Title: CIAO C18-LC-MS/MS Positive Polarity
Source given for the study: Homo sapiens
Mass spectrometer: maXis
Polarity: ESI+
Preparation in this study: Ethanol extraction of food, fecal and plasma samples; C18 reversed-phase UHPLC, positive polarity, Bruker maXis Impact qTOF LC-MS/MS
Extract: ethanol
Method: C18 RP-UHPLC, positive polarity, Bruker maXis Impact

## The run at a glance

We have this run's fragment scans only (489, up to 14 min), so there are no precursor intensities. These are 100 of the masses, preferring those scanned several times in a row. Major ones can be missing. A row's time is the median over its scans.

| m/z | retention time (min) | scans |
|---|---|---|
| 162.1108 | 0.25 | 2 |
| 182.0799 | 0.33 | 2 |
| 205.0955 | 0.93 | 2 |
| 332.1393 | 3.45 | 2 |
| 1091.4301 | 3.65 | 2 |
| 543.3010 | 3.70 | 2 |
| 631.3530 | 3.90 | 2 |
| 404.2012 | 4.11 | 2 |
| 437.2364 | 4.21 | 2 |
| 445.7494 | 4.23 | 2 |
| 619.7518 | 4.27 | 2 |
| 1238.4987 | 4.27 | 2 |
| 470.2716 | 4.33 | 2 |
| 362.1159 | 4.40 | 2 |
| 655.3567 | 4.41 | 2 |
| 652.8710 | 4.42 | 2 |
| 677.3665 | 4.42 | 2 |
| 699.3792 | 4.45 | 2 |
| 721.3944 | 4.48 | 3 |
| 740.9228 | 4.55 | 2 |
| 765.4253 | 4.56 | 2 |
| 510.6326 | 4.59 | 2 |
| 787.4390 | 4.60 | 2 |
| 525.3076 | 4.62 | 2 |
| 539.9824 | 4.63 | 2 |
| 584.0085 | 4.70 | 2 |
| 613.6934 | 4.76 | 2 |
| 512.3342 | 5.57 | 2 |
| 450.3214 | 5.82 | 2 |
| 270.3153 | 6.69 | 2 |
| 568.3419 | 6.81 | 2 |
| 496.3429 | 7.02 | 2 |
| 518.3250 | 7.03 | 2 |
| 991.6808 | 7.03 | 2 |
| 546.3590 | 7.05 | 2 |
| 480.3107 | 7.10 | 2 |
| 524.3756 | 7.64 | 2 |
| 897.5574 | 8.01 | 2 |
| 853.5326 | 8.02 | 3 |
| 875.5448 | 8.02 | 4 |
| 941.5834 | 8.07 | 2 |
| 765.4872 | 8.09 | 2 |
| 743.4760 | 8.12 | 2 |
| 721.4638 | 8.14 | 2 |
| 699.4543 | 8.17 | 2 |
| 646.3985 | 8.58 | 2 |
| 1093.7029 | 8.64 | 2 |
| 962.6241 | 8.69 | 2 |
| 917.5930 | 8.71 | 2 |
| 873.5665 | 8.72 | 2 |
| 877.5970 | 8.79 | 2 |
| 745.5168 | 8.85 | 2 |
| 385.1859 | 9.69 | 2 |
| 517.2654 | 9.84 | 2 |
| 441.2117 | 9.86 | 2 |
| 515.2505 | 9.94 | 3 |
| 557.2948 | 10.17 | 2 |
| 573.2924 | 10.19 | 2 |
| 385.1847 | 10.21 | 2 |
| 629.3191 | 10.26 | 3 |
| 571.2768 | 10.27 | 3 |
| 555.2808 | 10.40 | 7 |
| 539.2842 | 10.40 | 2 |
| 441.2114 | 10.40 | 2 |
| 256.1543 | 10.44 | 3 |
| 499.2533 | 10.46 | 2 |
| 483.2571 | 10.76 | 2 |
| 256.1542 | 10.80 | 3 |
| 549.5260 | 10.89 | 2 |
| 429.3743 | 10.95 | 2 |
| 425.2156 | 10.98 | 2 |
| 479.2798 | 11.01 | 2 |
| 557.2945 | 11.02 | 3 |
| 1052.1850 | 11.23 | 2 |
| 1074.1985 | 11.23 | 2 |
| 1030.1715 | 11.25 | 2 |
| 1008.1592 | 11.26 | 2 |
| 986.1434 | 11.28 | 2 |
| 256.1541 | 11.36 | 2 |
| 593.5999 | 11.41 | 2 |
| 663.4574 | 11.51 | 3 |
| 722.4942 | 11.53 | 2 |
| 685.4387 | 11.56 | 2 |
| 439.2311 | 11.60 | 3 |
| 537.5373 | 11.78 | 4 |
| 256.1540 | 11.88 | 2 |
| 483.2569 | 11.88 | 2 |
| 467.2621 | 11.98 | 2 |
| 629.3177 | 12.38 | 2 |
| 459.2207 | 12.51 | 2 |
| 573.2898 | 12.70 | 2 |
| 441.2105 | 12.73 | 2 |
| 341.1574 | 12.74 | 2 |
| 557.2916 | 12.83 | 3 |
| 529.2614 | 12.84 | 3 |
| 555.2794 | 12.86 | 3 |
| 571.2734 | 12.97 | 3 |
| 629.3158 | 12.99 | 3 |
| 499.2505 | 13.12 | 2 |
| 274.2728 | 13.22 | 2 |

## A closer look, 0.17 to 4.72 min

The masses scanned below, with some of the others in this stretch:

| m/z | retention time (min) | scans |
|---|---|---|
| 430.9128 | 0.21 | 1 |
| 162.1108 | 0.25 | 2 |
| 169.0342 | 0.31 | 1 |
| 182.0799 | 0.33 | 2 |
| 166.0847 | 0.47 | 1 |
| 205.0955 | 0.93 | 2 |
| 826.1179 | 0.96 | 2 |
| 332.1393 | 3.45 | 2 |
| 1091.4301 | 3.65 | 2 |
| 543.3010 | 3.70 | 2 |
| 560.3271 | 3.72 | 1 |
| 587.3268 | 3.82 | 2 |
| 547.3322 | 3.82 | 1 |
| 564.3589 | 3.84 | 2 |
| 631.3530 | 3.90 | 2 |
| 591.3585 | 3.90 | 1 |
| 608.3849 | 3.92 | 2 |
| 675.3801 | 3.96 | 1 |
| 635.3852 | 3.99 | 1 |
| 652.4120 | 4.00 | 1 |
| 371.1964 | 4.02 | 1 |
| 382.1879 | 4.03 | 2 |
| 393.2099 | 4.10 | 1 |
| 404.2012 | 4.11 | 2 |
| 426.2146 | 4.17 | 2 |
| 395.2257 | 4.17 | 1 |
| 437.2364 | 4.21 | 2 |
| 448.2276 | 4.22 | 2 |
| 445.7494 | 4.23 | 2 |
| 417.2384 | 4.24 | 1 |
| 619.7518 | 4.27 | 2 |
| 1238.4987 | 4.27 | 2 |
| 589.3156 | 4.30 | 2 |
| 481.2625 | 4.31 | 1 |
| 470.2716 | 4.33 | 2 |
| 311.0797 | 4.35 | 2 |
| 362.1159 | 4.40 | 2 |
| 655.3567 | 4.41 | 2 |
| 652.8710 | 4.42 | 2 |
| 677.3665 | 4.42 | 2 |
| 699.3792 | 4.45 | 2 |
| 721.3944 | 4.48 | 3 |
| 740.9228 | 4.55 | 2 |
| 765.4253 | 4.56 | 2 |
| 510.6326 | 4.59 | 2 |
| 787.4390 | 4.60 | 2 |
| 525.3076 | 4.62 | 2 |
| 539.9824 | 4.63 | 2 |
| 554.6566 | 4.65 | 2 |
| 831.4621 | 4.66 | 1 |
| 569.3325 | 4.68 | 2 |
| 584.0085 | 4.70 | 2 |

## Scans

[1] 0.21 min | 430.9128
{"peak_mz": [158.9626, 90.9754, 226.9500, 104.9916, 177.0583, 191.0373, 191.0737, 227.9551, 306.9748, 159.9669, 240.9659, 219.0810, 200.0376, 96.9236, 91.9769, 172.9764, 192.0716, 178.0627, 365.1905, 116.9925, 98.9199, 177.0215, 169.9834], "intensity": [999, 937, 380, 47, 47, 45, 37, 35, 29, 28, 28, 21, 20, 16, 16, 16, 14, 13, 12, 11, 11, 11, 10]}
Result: Likely salt cluster ion. Confidence 0.80.

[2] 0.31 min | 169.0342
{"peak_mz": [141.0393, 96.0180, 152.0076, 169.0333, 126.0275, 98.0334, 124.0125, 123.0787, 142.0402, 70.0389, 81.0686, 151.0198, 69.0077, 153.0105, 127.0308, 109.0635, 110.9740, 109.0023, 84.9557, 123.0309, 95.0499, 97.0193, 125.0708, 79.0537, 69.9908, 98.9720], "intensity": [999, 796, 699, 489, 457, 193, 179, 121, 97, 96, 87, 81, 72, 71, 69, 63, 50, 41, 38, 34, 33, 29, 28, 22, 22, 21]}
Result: [M+H]+ of C5H4N4O3, probably Uric acid, O=c1[nH]c(=O)c2[nH]c(O)nc2[nH]1. Confidence 0.85. Class: Imidazopyrimidines.
Chance of each structure for C5H4N4O3 [M+H]+:
- 85% Uric acid, O=c1[nH]c(=O)c2[nH]c(O)nc2[nH]1
- 4% 2,4-dihydro-1H-pyrazolo[4,3-d]pyrimidine-3,5,7-trione, O=c1[nH]c(=O)c2[nH][nH]c(=O)c2[nH]1
- 11% other
Peaks:
- 69.0077 C2HN2O+ (C3H4N2O2 lost)
- 96.0180 C3H2N3O+ (C2H3NO2 lost)
- 98.0334 C3H4N3O+ (C2HNO2 lost)
- 109.0023 C4HN2O2+ (CH4N2O lost)
- 124.0125 C4H2N3O2+ (CH3NO lost)
- 126.0275 C4H4N3O2+ (HNCO lost)
- 141.0393 C4H5N4O2+ (CO lost)
- 169.0333 C5H5N4O3+ precursor

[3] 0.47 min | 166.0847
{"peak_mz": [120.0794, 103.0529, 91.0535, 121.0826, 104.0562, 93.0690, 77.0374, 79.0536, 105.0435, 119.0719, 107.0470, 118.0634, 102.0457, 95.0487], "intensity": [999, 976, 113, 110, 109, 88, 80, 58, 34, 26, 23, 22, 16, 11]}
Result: Ion C9H12NO2+, likely [M+H]+ of C9H11NO2; structure open. Confidence 0.88.
Chance of each structure for C9H11NO2 [M+H]+:
- 30% Phenylalanine, NC(Cc1ccccc1)C(=O)O
- 70% other
Peaks:
- 77.0374 C6H5+ (C3H7NO2 lost)
- 79.0536 C6H7+ (C3H5NO2 lost)
- 91.0535 C7H7+ (C2H5NO2 lost)
- 93.0690 C7H9+ (C2H3NO2 lost)
- 103.0529 C8H7+ (CH5NO2 lost)
- 120.0794 C8H10N+ (CH2O2 lost)

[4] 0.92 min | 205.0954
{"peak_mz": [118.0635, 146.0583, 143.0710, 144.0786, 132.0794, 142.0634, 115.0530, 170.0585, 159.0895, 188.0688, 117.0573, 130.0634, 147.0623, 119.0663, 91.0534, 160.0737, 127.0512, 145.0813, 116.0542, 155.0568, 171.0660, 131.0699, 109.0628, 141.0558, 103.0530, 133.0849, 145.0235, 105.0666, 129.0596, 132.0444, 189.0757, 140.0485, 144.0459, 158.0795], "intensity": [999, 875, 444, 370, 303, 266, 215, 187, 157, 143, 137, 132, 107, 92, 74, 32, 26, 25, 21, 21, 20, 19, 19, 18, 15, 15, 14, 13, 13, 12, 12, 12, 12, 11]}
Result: [M+H]+ of C11H12N2O2, probably Tryptophan, NC(Cc1c[nH]c2ccccc12)C(=O)O. Confidence 0.72. Class: Indoles and derivatives.
Chance of each structure for C11H12N2O2 [M+H]+:
- 72% Tryptophan, NC(Cc1c[nH]c2ccccc12)C(=O)O
- 28% other
Peaks:
- 91.0534 C7H7+ (C4H6N2O2 lost)
- 115.0530 C9H7+ (C2H6N2O2 lost)
- 118.0635 C8H8N+ (piece *c1c[nH]c2ccccc12)
- 130.0634 C9H8N+ indolylmethyl (quinolinium)
- 132.0794 C9H10N+ (piece *Cc1c[nH]c2ccccc12)
- 142.0634 C10H8N+ (CH5NO2 lost)
- 144.0786 C10H10N+ (CH3NO2 lost)
- 146.0583 C9H8NO+ (C2H5NO lost)
- 159.0895 C10H11N2+ tryptophan immonium
- 170.0585 C11H8NO+ (H2O + NH3 lost)
- 188.0688 C11H10NO2+ (NH3 lost)

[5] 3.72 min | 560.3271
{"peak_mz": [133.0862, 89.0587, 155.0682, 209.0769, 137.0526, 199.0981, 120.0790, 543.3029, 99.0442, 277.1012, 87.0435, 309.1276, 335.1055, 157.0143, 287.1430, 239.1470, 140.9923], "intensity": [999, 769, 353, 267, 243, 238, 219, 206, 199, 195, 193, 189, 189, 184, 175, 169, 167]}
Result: Best ion formula, uncertain: C24H50NO13+. A better scan would help confirm this. Confidence 0.75.
Peaks:
- 87.0435 C4H7O2+
- 89.0587 C4H9O2+
- 99.0442 C5H7O2+
- 120.0790 C8H10N+
- 133.0862 C6H13O3+
- 155.0682 C8H11O3+
- 239.1470 C10H23O6+
- 287.1430 C21H19O+
- 543.3029 C24H47O13+ (NH3 lost)

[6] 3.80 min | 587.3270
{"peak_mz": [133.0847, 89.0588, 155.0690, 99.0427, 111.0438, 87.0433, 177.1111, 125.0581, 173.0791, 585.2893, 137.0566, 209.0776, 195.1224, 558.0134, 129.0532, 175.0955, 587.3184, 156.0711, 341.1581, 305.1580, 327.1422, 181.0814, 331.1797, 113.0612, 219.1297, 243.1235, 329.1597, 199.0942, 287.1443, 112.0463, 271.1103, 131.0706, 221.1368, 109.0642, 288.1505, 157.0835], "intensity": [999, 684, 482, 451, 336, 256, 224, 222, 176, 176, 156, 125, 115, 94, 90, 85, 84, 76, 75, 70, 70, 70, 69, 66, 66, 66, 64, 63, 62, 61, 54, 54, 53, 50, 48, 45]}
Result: Ion C26H51O14+, likely [M+H]+ of C26H50O14; structure open. Confidence 0.76.
Peaks:
- 87.0433 C4H7O2+
- 89.0588 C4H9O2+
- 99.0427 C5H7O2+
- 109.0642 C7H9O+
- 111.0438 C6H7O2+
- 125.0581 C7H9O2+
- 129.0532 C6H9O3+
- 131.0706 C6H11O3+
- 133.0847 C6H13O3+
- 155.0690 C8H11O3+
- 157.0835 C8H13O3+
- 173.0791 C8H13O4+
- 175.0955 C8H15O4+
- 177.1111 C8H17O4+
- 195.1224 C8H19O5+
- 199.0942 C10H15O4+
- 221.1368 C10H21O5+
- 243.1235 C12H19O5+
- 271.1103 C20H15O+
- 287.1443 C14H23O6+
- 305.1580 C14H25O7+
- 587.3184 C26H51O14+ precursor

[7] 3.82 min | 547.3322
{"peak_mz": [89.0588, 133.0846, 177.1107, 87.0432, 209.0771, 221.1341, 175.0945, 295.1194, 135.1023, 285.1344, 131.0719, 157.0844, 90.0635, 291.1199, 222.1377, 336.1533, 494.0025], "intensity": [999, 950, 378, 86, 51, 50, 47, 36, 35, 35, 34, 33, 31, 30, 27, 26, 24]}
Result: [M+H]+ of C24H50O13, probably dodecaethylene glycol, OCCOCCOCCOCCOCCOCCOCCOCCOCCOCCOCCOCCO. Confidence 0.82. Class: Organooxygen compounds.
Chance of each structure for C24H50O13 [M+H]+:
- 82% dodecaethylene glycol, OCCOCCOCCOCCOCCOCCOCCOCCOCCOCCOCCOCCO
- 18% other
Peaks:
- 87.0432 C4H7O2+
- 89.0588 C4H9O2+ (piece *CCOCCO)
- 133.0846 C6H13O3+ (piece *CCOCCOCCO)
- 175.0945 C8H15O4+
- 177.1107 C8H17O4+ (piece *CCOCCOCCOCCO)
- 221.1341 C10H21O5+ (piece *CCOCCOCCOCCOCCO)

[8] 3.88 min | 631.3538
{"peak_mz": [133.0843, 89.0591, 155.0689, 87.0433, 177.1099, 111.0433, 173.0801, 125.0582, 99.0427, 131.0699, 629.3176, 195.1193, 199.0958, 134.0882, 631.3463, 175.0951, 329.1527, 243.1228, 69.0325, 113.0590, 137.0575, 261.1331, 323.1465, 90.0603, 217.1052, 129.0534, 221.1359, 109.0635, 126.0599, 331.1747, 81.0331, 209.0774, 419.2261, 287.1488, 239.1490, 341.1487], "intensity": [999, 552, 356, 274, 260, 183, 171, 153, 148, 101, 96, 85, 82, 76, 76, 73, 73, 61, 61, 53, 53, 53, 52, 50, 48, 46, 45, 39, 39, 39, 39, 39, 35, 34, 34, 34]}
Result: Ion C28H55O15+, likely [M+H]+ of C28H54O15; structure open. Confidence 0.73.
Chance of each structure for C28H54O15 [M+H]+:
- 5% OCCOCCOCCOCCOCCOCCOC1COC2C(OCCOCCOCCOCCOCCO)COC12 (in silico)
- 4% O=C(O)CCCCC(=O)OCCOCCOCCOCCOCCOCCOCCOCCOCCOCCOCCO
- 3% O=C(CCCCC(=O)OCCOCCOCCOCCOCCOCCO)OCCOCCOCCOCCOCCO (in silico)
- 88% other
Peaks:
- 69.0325 C4H5O+
- 87.0433 C4H7O2+
- 89.0591 C4H9O2+
- 99.0427 C5H7O2+
- 111.0433 C6H7O2+
- 113.0590 C6H9O2+
- 125.0582 C7H9O2+
- 129.0534 C6H9O3+
- 131.0699 C6H11O3+
- 133.0843 C6H13O3+
- 155.0689 C8H11O3+
- 173.0801 C8H13O4+
- 175.0951 C8H15O4+
- 177.1099 C8H17O4+
- 195.1193 C8H19O5+
- 199.0958 C10H15O4+
- 217.1052 C10H17O5+
- 221.1359 C10H21O5+
- 243.1228 C12H19O5+
- 261.1331 C12H21O6+
- 323.1465 C17H23O6+
- 329.1527 C23H21O2+
- 631.3463 C28H55O15+ precursor

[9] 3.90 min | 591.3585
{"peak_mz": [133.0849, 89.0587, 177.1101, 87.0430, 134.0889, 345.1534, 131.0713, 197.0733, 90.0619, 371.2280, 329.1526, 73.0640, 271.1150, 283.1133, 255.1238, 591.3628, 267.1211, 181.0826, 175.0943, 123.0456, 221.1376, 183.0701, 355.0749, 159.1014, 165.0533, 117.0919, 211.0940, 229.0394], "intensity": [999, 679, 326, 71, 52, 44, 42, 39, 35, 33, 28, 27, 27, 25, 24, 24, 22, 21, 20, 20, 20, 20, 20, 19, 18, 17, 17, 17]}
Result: [M+H]+ of C26H54O14: HO-PEG13-OH, OCCOCCOCCOCCOCCOCCOCCOCCOCCOCCOCCOCCOCCO. Confidence 0.94. Class: Organooxygen compounds.
Chance of each structure for C26H54O14 [M+H]+:
- 94% HO-PEG13-OH, OCCOCCOCCOCCOCCOCCOCCOCCOCCOCCOCCOCCOCCO
- 6% other
Peaks:
- 87.0430 C4H7O2+
- 89.0587 C4H9O2+ (piece *CCOCCO)
- 133.0849 C6H13O3+ (piece *CCOCCOCCO)
- 177.1101 C8H17O4+ (piece *CCOCCOCCOCCO)

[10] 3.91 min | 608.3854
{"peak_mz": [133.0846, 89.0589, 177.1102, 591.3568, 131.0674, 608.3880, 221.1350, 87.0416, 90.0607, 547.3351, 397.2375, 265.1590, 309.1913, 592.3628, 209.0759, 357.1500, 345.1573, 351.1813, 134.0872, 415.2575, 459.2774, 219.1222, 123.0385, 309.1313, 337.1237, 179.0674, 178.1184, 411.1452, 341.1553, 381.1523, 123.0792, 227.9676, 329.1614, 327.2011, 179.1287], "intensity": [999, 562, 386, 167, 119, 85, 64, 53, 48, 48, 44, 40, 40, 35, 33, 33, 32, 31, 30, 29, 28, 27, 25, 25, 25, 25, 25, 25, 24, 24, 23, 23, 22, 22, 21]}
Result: Comes out with scan 9, and together they fit one molecule, C26H54O14, as [M+H]+ there and [M+NH4]+ here. [M+NH4]+ of C26H54O14, probably HO-PEG13-OH, OCCOCCOCCOCCOCCOCCOCCOCCOCCOCCOCCOCCOCCO. Confidence 0.84. Class: Organooxygen compounds.
Chance of each structure for C26H54O14 [M+NH4]+:
- 84% HO-PEG13-OH, OCCOCCOCCOCCOCCOCCOCCOCCOCCOCCOCCOCCOCCO
- 16% other
Peaks:
- 87.0416 C4H7O2+
- 89.0589 C4H9O2+ (piece *CCOCCO)
- 131.0674 C6H11O3+
- 133.0846 C6H13O3+ (piece *CCOCCOCCO)
- 177.1102 C8H17O4+ (piece *CCOCCOCCOCCO)
- 221.1350 C10H21O5+ (piece *CCOCCOCCOCCOCCO)
- 265.1590 C19H21O+
- 591.3568 C26H55O14+ (NH3 lost)

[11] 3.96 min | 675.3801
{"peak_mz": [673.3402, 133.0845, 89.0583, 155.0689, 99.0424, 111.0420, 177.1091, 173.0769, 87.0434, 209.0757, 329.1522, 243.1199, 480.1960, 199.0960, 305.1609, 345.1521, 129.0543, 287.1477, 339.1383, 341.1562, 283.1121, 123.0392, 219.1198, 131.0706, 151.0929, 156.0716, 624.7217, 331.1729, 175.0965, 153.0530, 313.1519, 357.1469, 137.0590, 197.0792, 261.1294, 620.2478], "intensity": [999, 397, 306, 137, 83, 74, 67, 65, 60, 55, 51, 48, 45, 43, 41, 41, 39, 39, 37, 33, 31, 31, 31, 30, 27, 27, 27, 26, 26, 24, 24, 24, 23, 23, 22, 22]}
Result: Best ion formula, uncertain: C30H59O16+. A better scan would help confirm this.

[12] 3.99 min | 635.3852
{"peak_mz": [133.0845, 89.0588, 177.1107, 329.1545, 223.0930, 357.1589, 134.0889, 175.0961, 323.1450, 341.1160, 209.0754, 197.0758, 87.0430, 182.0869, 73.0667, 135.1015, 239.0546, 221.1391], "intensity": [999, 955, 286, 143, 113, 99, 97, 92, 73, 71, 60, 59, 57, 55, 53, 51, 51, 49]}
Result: [M+H]+ of C28H58O15, probably HO-PEG14-OH, OCCOCCOCCOCCOCCOCCOCCOCCOCCOCCOCCOCCOCCOCCO. Confidence 0.79. Class: Organooxygen compounds.
Chance of each structure for C28H58O15 [M+H]+:
- 79% HO-PEG14-OH, OCCOCCOCCOCCOCCOCCOCCOCCOCCOCCOCCOCCOCCOCCO
- 21% other
Peaks:
- 87.0430 C4H7O2+
- 89.0588 C4H9O2+ (piece *CCOCCO)
- 133.0845 C6H13O3+ (piece *CCOCCOCCO)
- 135.1015 C6H15O3+ (piece *CCOCCOCCO)
- 175.0961 C8H15O4+
- 177.1107 C8H17O4+ (piece *CCOCCOCCOCCO)
- 221.1391 C10H21O5+ (piece *CCOCCOCCOCCOCCO)
- 223.0930 C12H15O4+
- 239.0546 C11H11O6+
- 323.1450 C17H23O6+

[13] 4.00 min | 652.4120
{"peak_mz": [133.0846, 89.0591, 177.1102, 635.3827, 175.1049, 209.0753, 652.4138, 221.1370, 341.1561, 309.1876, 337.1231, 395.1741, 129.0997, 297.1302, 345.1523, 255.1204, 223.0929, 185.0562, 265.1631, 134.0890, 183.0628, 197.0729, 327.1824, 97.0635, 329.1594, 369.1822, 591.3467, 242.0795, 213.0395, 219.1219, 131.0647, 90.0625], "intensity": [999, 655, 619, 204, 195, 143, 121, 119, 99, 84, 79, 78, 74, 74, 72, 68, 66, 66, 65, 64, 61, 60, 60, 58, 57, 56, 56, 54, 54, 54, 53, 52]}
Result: Elutes with scan 12, and the two masses fit one molecule, C28H58O15, as [M+H]+ there and [M+NH4]+ here. [M+NH4]+ of C28H58O15, probably HO-PEG14-OH, OCCOCCOCCOCCOCCOCCOCCOCCOCCOCCOCCOCCOCCOCCO. Confidence 0.81. Class: Organooxygen compounds.
Chance of each structure for C28H58O15 [M+NH4]+:
- 81% HO-PEG14-OH, OCCOCCOCCOCCOCCOCCOCCOCCOCCOCCOCCOCCOCCOCCO
- 19% other
Peaks:
- 89.0591 C4H9O2+ (piece *CCOCCO)
- 97.0635 C6H9O+
- 133.0846 C6H13O3+ (piece *CCOCCOCCO)
- 177.1102 C8H17O4+ (piece *CCOCCOCCOCCO)
- 183.0628 C9H11O4+
- 185.0562 C12H9O2+
- 213.0395 C9H9O6+
- 219.1219 C10H19O5+
- 221.1370 C10H21O5+ (piece *CCOCCOCCOCCOCCO)
- 223.0929 C12H15O4+
- 242.0795 C14H12NO3+
- 265.1631 C12H25O6+ (piece *CCOCCOCCOCCOCCOCCO)
- 297.1302 C15H21O6+
- 309.1876 C14H29O7+ (piece *CCOCCOCCOCCOCCOCCOCCO)
- 341.1561 C17H25O7+
- 345.1523 C16H25O8+
- 591.3467 C26H55O14+ (piece *OCCOCCOCCOCCOCCOCCOCCOCCOCCOCCOCCOCCOCCO)
- 635.3827 C28H59O15+ (NH3 lost)

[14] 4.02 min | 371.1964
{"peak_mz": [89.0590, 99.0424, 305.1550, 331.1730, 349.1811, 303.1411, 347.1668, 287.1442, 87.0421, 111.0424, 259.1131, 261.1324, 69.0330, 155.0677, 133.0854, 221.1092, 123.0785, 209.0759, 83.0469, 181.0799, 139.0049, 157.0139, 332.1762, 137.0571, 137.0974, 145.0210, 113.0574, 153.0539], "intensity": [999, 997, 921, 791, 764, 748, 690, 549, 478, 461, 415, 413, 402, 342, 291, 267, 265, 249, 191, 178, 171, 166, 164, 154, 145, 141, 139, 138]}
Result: Best ion formula, uncertain: C21H27N2O4+. This ion alone may not settle the call. Confidence 0.72.
Peaks:
- 69.0330 C4H5O+
- 83.0469 C5H7O+
- 87.0421 C4H7O2+
- 99.0424 C5H7O2+
- 111.0424 C6H7O2+
- 113.0574 C6H9O2+
- 153.0539 C8H9O3+
- 155.0677 C8H11O3+

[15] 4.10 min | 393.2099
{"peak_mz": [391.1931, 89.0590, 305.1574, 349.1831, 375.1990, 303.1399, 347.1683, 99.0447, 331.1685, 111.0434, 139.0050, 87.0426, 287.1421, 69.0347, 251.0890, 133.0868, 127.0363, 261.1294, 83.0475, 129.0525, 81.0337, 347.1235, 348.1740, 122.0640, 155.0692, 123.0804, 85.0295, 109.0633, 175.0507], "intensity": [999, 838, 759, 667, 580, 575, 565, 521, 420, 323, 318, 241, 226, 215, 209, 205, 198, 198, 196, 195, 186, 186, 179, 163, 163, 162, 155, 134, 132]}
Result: Best ion formula, uncertain: C16H34NaO9+. Confidence 0.49.
Peaks:
- 69.0347 C4H5O+
- 81.0337 C5H5O+
- 85.0295 C4H5O2+
- 87.0426 C4H7O2+
- 89.0590 C4H9O2+
- 99.0447 C5H7O2+
- 111.0434 C6H7O2+
- 155.0692 C8H11O3+
- 261.1294 C10H22NaO6+ (C6H12O3 lost)
- 287.1421 C12H24NaO6+ (C4H10O3 lost)
- 347.1683 C14H28NaO8+ (C2H6O lost)
- 375.1990 C16H32NaO8+ (H2O lost)

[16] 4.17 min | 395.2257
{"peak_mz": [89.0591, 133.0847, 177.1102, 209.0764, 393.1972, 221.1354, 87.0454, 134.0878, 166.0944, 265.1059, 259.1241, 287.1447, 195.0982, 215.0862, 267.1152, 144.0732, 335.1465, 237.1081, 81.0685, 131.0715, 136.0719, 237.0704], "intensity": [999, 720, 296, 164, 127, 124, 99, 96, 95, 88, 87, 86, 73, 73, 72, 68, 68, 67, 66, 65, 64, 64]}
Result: Probably not a sample metabolite as such: magnesium adduct ion, MgC18H33N3O5+. Confidence 0.52.

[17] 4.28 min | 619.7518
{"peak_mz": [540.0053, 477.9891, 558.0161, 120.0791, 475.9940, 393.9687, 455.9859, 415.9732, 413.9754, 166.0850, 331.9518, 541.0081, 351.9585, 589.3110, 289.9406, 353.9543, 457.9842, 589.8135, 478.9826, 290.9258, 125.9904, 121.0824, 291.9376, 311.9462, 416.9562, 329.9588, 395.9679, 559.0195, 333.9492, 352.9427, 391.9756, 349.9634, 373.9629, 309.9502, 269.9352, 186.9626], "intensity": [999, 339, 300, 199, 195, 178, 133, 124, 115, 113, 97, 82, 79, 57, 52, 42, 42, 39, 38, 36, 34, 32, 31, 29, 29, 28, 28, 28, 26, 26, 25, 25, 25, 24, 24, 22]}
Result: Likely inorganic or metal-containing ion. Confidence 0.80.

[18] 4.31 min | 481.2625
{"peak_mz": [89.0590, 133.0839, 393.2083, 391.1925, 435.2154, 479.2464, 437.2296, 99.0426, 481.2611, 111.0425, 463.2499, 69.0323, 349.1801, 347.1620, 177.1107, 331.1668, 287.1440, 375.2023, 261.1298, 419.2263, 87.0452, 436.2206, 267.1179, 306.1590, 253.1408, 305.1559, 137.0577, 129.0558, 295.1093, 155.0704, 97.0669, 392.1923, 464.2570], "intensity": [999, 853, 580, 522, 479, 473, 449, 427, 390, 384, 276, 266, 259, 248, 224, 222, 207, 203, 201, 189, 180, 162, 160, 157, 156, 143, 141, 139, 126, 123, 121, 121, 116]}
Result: [M+Na]+ of C20H42O11, probably decaethylene glycol, OCCOCCOCCOCCOCCOCCOCCOCCOCCOCCO. Confidence 0.81.
Chance of each structure for C20H42O11 [M+Na]+:
- 81% decaethylene glycol, OCCOCCOCCOCCOCCOCCOCCOCCOCCOCCO
- 19% other
Peaks:
- 87.0452 C4H7O2+
- 89.0590 C4H9O2+ (piece *CCOCCO)
- 133.0839 C6H13O3+ (piece *CCOCCOCCO)
- 155.0704 C8H11O3+
- 177.1107 C8H17O4+ (piece *CCOCCOCCOCCO)
- 287.1440 C12H24NaO6+ (C8H18O5 lost)
- 305.1559 C12H26NaO7+ (C8H16O4 lost)
- 331.1668 C14H28NaO7+ (C6H14O4 lost)
- 347.1620 C14H28NaO8+ (C6H14O3 lost)
- 349.1801 C14H30NaO8+ (C6H12O3 lost)
- 375.2023 C18H31O8+
- 435.2154 C18H36NaO10+ (C2H6O lost)
- 463.2499 C20H40NaO10+ (H2O lost)
- 481.2611 C20H42NaO11+ precursor

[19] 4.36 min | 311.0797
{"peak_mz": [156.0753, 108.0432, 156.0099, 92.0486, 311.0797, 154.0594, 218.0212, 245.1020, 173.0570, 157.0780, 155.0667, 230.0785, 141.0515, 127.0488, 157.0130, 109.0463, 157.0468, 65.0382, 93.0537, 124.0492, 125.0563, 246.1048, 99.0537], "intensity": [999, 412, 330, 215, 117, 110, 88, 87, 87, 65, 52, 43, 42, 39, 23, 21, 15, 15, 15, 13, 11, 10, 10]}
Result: [M+H]+ of C12H14N4O4S; probably Sulfadimethoxine, COc1cc(NS(=O)(=O)c2ccc(N)cc2)nc(OC)n1 or a near isomer. A better scan would help confirm this. Confidence 0.71.
Chance of each structure for C12H14N4O4S [M+H]+:
- 27% Sulfadimethoxine, COc1cc(NS(=O)(=O)c2ccc(N)cc2)nc(OC)n1
- 8% Sulfadoxine, COc1ncnc(NS(=O)(=O)c2ccc(N)cc2)c1OC
- 3% sulphamoprine, COc1cc(OC)nc(NS(=O)(=O)c2ccc(N)cc2)n1
- 62% other
Peaks:
- 92.0486 C6H6N+
- 108.0432 C6H6NO+
- 154.0594 C6H8N3O2+ (C6H7NO2S lost)
- 156.0099 C6H6NO2S+ (C6H9N3O2 lost)
- 156.0753 C6H10N3O2+ (C6H5NO2S lost)
- 218.0212 C6H8N3O4S+ (C6H7N lost)
- 245.1020 C12H13N4O2+ (H2O2S lost)
- 311.0797 C12H15N4O4S+ precursor

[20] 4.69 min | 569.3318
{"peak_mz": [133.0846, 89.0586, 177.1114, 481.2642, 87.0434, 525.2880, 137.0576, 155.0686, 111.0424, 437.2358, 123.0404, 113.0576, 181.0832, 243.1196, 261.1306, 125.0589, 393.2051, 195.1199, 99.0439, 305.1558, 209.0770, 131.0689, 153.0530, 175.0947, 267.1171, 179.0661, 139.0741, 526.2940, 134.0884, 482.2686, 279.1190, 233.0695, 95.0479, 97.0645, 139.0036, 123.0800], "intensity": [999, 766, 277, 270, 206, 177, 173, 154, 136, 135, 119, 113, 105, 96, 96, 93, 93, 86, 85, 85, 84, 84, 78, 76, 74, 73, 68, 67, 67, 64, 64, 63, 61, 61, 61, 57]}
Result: Best ion formula, uncertain: C30H49O10+. A better scan would help confirm this. Confidence 0.78.
Peaks:
- 87.0434 C4H7O2+
- 89.0586 C4H9O2+
- 95.0479 C6H7O+
- 97.0645 C6H9O+
- 99.0439 C5H7O2+
- 111.0424 C6H7O2+
- 113.0576 C6H9O2+
- 125.0589 C7H9O2+
- 131.0689 C6H11O3+
- 133.0846 C6H13O3+
- 139.0741 C8H11O2+
- 153.0530 C8H9O3+
- 155.0686 C8H11O3+
- 175.0947 C8H15O4+
- 177.1114 C8H17O4+
- 195.1199 C8H19O5+
- 243.1196 C12H19O5+
- 261.1306 C12H21O6+
- 267.1171 C21H15+
- 279.1190 C15H19O5+
- 305.1558 C14H25O7+
- 393.2051 C18H33O9+ (C12H16O lost)
- 437.2358 C20H37O10+ (C10H12 lost)

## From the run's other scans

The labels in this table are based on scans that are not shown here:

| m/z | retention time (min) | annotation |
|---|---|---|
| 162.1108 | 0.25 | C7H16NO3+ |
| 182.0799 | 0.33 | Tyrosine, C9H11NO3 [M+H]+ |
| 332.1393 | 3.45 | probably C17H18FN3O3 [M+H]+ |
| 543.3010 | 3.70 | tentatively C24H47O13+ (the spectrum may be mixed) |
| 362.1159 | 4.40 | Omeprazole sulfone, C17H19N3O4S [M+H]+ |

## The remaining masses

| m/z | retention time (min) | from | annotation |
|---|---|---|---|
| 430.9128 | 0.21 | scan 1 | probably a salt cluster ion |
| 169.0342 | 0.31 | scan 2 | likely Uric acid, C5H4N4O3 [M+H]+ |
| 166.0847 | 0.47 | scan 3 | probably C9H11NO2 [M+H]+ |
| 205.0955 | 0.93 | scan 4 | likely Tryptophan, C11H12N2O2 [M+H]+ |
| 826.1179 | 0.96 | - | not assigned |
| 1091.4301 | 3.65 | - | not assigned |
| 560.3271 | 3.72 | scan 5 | tentatively C24H50NO13+ |
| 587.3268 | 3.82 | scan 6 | probably C26H50O14 [M+H]+ |
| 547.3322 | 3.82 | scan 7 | likely dodecaethylene glycol, C24H50O13 [M+H]+, usually a lab contaminant |
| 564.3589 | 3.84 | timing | probably [M+NH4]+ of the molecule that gives 547.3322 (likely dodecaethylene glycol), usually a lab contaminant |
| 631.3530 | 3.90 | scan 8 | probably C28H54O15 [M+H]+ |
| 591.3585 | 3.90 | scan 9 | HO-PEG13-OH, C26H54O14 [M+H]+, usually a lab contaminant |
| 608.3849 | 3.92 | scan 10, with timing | probably [M+NH4]+ of the molecule that gives 591.3585 (HO-PEG13-OH), usually a lab contaminant |
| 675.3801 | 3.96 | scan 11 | tentatively C30H59O16+ |
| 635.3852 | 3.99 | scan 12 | likely HO-PEG14-OH, C28H58O15 [M+H]+, usually a lab contaminant |
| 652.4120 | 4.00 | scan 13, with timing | probably [M+NH4]+ of the molecule that gives 635.3852 (likely HO-PEG14-OH), usually a lab contaminant |
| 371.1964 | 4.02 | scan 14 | tentatively C21H27N2O4+ |
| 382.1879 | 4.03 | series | likely an ethoxylated polymer, one of a series with steps of C2H4O |
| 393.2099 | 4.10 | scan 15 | tentatively C16H34NaO9+, in a PEG-type series, so probably a contaminant |
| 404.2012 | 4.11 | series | likely an ethoxylated polymer, one of a series with steps of C2H4O |
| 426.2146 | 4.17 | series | likely an ethoxylated polymer, one of a series with steps of C2H4O |
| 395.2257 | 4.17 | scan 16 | probably a magnesium adduct ion |
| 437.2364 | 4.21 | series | likely an ethoxylated polymer, one of a series with steps of C2H4O |
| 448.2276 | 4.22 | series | likely an ethoxylated polymer, one of a series with steps of C2H4O |
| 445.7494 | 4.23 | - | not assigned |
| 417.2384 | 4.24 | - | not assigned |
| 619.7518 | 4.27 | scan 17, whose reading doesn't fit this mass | not assigned |
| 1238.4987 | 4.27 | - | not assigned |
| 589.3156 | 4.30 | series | likely an ethoxylated polymer, one of a series with steps of C2H4O |
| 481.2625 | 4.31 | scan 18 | likely decaethylene glycol, C20H42O11 [M+Na]+, usually a lab contaminant |
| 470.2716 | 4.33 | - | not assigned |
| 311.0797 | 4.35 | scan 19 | likely Sulfadimethoxine or an isomer, C12H14N4O4S [M+H]+, often an added standard |
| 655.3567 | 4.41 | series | likely an ethoxylated polymer, one of a series with steps of C2H4O |
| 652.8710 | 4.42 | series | likely an ethoxylated polymer, one of a series with steps of C2H4O |
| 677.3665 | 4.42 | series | likely an ethoxylated polymer, one of a series with steps of C2H4O |
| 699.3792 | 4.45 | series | likely an ethoxylated polymer, one of a series with steps of C2H4O |
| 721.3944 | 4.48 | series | likely an ethoxylated polymer, one of a series with steps of C2H4O |
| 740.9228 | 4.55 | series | likely an ethoxylated polymer, one of a series with steps of C2H4O |
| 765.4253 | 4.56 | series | likely an ethoxylated polymer, one of a series with steps of C2H4O |
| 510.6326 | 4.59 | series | likely an ethoxylated polymer, one of a series with steps of C2H4O |
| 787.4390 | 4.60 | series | likely an ethoxylated polymer, one of a series with steps of C2H4O |
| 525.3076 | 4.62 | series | likely an ethoxylated polymer, one of a series with steps of C2H4O |
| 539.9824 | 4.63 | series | likely an ethoxylated polymer, one of a series with steps of C2H4O |
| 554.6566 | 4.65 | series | likely an ethoxylated polymer, one of a series with steps of C2H4O |
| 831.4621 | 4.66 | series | likely an ethoxylated polymer, one of a series with steps of C2H4O |
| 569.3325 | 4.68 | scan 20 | tentatively C30H49O10+, in a PEG-type series, so probably a contaminant |
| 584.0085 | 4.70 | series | likely an ethoxylated polymer, one of a series with steps of C2H4O |

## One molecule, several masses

- At 3.82 min, 2 masses probably come from one molecule, likely dodecaethylene glycol (C24H50O13), usually a lab contaminant: 547.3322 [M+H]+ and 564.3589 [M+NH4]+.
- At 3.90 min, 2 masses probably come from one molecule, HO-PEG13-OH (C26H54O14), usually a lab contaminant: 591.3585 [M+H]+ and 608.3849 [M+NH4]+.
- At 3.99 min, 2 masses probably come from one molecule, likely HO-PEG14-OH (C28H58O15), usually a lab contaminant: 635.3852 [M+H]+ and 652.4120 [M+NH4]+.